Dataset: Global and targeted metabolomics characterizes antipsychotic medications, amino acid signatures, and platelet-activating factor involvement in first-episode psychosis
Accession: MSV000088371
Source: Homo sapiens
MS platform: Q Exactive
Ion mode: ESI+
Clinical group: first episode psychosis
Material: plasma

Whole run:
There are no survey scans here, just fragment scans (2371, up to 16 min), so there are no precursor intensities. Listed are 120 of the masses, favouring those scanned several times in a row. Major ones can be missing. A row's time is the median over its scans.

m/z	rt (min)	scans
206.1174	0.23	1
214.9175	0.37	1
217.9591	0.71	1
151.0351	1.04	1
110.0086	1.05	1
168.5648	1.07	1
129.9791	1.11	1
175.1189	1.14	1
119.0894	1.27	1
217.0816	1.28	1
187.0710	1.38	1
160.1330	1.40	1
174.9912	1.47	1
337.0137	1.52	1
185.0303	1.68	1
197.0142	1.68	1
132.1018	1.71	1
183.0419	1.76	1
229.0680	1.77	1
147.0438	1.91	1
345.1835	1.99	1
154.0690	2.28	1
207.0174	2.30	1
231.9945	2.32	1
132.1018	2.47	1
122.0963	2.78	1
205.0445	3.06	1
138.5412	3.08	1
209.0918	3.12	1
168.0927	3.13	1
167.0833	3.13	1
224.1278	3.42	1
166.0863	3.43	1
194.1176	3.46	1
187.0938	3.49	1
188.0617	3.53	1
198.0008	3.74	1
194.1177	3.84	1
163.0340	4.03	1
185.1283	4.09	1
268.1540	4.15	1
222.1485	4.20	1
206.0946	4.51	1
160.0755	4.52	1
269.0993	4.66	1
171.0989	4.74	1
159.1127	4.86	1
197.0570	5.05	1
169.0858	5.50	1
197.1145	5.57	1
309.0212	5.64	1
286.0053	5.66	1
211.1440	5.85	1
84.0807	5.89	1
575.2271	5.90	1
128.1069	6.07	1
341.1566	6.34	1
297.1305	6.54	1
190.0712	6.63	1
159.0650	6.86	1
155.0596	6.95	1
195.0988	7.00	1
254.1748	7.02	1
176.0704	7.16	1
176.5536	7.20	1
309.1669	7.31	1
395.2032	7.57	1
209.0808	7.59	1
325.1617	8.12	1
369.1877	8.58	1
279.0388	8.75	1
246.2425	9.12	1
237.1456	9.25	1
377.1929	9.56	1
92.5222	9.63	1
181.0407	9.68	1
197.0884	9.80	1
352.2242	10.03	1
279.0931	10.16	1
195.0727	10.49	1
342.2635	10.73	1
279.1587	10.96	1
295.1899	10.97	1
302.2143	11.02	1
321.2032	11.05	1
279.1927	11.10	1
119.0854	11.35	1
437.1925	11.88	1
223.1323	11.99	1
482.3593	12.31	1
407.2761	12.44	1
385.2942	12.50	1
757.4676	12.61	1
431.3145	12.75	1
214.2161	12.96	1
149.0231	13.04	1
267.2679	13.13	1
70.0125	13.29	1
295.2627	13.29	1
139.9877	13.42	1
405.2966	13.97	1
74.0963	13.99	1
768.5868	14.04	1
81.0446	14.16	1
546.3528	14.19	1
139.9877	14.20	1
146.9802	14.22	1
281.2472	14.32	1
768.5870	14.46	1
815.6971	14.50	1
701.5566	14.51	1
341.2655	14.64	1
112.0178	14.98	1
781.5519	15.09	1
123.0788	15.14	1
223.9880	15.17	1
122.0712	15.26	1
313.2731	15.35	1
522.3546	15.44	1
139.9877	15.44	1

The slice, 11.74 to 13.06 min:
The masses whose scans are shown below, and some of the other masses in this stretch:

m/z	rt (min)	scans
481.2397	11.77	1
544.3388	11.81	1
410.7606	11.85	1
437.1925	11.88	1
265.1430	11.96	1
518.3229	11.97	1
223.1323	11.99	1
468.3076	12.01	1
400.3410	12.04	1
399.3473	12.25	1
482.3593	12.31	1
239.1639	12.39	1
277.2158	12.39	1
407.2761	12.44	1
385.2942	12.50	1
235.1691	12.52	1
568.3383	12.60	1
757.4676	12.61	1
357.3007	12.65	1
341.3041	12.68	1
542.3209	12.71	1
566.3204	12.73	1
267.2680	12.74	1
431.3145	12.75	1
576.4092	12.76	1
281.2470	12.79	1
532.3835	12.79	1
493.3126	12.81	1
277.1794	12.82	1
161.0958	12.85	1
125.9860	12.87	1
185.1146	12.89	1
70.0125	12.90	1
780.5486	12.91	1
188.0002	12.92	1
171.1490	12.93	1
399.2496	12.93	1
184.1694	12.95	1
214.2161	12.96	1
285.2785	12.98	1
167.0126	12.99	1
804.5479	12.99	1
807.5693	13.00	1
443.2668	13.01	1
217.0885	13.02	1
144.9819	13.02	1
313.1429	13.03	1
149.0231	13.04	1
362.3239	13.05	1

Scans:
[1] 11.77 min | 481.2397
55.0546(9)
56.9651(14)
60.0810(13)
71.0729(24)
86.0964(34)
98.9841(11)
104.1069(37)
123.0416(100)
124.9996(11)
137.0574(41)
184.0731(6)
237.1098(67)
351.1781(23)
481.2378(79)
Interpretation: By mass alone: 104.1069 C5H14NO+, 86.0964 C5H12N+, 60.0810 C3H10N+, 55.0546 C4H7+. No confident formula. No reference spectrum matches.

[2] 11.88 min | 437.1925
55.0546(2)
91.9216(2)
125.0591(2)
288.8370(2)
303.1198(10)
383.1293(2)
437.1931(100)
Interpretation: Ion formula probably C24H30NaO6+.
Possible structures for C24H30O6 [M+Na]+ (probability): Dimethyldibenzylidene sorbitol, Cc1ccc(C2OC3COC(c4ccc(C)c(C)c4)OC3C(C(O)CO)O2)cc1C, p=16%; CCc1ccc(C2OC3COC(c4ccc(CC)cc4)OC3C(C(O)CO)O2)cc1, p=11%; something else, p=73%

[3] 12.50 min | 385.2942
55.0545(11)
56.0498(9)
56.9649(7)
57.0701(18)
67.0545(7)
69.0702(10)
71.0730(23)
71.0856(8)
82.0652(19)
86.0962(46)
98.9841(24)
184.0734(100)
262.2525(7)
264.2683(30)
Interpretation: By mass alone: 86.0962 C5H12N+, 82.0652 C5H8N+, 69.0702 C5H9+, 57.0701 C4H9+, 55.0545 C4H7+. No confident formula. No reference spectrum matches.

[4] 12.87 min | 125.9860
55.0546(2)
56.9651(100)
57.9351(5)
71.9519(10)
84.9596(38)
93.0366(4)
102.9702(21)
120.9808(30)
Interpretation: Likely inorganic or metal-containing ion.

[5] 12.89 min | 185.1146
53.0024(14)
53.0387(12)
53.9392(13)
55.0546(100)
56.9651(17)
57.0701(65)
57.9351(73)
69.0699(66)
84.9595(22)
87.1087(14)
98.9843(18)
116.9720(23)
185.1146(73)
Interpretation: By mass alone: 57.0701 C4H9+. No confident formula. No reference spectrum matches.

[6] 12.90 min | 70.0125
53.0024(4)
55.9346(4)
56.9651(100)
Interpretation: Likely inorganic or metal-containing ion.

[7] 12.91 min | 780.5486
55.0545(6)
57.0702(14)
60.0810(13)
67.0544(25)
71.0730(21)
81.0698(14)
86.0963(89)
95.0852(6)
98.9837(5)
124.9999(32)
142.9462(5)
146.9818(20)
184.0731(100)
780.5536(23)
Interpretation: A weak lead: PC 36:5, C44H78NO8P, [M+H]+.

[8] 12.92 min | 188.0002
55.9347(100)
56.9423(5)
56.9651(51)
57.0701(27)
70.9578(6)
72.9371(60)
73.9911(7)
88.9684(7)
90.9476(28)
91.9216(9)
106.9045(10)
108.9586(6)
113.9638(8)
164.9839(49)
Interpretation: Likely inorganic or metal-containing ion.

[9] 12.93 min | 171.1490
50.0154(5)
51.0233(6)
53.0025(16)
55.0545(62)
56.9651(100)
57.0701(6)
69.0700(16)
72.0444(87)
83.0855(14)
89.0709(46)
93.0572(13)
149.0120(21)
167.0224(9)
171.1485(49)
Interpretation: C9H19N2O+; most likely C9H18N2O as [M+H]+. No structure assigned.
Possible structures for C9H18N2O [M+H]+ (probability): 3-Cyclohexyl-1,1-dimethylurea, CN(C)C(=O)NC1CCCCC1, p=38%; something else, p=62%

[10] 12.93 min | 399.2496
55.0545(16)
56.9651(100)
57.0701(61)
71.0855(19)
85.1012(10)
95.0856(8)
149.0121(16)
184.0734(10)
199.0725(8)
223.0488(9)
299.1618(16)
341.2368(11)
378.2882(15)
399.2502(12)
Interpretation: Ion formula probably C18H40O7P+. This scan alone may not settle the call. Some main peaks are unassigned, so the spectrum may be mixed.

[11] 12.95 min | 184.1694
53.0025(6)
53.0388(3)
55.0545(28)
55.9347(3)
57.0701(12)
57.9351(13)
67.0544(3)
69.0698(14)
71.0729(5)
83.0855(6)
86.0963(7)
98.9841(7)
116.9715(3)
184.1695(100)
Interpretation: C11H22NO+; most likely C11H21NO as [M+H]+. No structure assigned.

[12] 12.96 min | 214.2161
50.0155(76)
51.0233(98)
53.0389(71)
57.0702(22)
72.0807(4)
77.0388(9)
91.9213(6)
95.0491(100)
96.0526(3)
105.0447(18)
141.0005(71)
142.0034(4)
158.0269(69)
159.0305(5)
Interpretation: Ion formula probably C13H28NO+.

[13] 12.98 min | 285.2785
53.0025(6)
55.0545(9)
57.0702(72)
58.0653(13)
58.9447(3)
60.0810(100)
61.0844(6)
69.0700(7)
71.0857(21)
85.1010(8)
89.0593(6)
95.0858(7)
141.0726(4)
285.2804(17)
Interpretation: The ion is C18H37O2+.

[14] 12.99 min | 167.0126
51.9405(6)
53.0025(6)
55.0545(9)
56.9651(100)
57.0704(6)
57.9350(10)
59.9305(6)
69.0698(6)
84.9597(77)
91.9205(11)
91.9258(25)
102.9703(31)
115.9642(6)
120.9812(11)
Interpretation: Likely inorganic or metal-containing ion.

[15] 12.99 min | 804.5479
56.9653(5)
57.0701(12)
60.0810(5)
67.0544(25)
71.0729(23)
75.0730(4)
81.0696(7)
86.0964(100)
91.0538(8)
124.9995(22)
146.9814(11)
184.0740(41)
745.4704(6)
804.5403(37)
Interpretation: By mass alone: 91.0538 C7H7+, 86.0964 C5H12N+, 81.0696 C6H9+, 67.0544 C5H7+, 57.0701 C4H9+. No confident formula. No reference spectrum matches.

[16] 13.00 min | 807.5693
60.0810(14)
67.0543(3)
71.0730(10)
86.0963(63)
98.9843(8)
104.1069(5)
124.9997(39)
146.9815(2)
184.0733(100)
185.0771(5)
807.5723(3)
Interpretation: Likely the lipid PC 38:6 (C46H80NO8P, [M+H]+). What was isolated is the M+1 isotope of that ion.

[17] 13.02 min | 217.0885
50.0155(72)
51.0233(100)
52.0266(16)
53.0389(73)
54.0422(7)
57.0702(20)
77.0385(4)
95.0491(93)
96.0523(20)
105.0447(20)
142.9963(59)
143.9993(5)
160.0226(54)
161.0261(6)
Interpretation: By mass alone: 95.0491 C6H7O+, 57.0702 C4H9+, 53.0389 C4H5+, 51.0233 C4H3+. Formula candidates: C10H17O3S+, score 0.22. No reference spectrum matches.

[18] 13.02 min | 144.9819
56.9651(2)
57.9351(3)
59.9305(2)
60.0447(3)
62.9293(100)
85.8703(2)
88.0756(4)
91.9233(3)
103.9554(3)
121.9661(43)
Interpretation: Likely inorganic or metal-containing ion.

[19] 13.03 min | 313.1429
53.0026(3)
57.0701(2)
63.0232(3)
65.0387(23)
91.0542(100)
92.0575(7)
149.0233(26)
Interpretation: Likely Benzyl butyl phthalate, CCCCOC(=O)c1ccccc1C(=O)OCc1ccccc1 or a close isomer (C19H20O4, [M+H]+).

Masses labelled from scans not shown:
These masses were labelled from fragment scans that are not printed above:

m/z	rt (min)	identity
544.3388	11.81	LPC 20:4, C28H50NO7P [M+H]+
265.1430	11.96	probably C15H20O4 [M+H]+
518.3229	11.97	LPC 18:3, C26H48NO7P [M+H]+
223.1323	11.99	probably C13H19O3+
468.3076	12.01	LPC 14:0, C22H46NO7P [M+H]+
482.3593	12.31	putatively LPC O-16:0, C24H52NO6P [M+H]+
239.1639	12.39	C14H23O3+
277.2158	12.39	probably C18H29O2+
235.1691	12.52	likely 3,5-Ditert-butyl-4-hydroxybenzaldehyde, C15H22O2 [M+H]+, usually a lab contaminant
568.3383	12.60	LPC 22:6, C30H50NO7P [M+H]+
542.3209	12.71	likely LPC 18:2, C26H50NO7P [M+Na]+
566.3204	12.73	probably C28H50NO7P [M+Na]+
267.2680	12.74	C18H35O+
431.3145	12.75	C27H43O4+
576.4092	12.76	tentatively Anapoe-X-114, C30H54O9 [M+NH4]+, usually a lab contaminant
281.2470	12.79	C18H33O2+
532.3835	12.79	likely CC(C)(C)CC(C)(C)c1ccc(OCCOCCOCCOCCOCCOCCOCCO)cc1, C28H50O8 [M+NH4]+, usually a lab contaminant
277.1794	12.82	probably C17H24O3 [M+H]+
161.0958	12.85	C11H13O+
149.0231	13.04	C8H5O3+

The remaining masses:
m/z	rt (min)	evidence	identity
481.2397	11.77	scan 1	unknown
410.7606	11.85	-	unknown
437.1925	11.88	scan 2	tentatively C24H30NaO6+
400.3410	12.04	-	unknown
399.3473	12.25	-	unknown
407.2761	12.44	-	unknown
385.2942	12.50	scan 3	unknown
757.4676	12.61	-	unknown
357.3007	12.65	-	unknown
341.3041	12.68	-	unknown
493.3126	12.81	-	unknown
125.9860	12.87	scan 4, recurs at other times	probably an inorganic or metal-containing ion (perhaps background, or a peak's tail)
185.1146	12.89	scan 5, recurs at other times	unknown (perhaps background, or a peak's tail)
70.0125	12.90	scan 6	probably an inorganic or metal-containing ion
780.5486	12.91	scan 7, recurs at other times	tentatively PC 36:5, C44H78NO8P [M+H]+ (perhaps background, or a peak's tail)
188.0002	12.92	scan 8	probably an inorganic or metal-containing ion
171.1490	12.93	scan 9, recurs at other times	probably C9H18N2O [M+H]+ (perhaps background, or a peak's tail)
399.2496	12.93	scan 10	tentatively C18H40O7P+ (the spectrum may be mixed)
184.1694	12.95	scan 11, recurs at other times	probably C11H21NO [M+H]+ (perhaps background, or a peak's tail)
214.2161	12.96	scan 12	tentatively C13H28NO+
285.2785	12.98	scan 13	probably C18H37O2+
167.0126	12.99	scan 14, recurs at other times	probably an inorganic or metal-containing ion (perhaps background, or a peak's tail)
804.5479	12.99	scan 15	unknown
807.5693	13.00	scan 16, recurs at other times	perhaps an isotope peak of C46H81NO8P+ (perhaps background, or a peak's tail)
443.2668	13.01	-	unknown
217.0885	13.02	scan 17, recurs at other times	unknown (perhaps background, or a peak's tail)
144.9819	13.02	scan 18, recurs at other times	probably an inorganic or metal-containing ion (perhaps background, or a peak's tail)
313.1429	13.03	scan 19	likely Benzyl butyl phthalate or an isomer, C19H20O4 [M+H]+, usually a lab contaminant
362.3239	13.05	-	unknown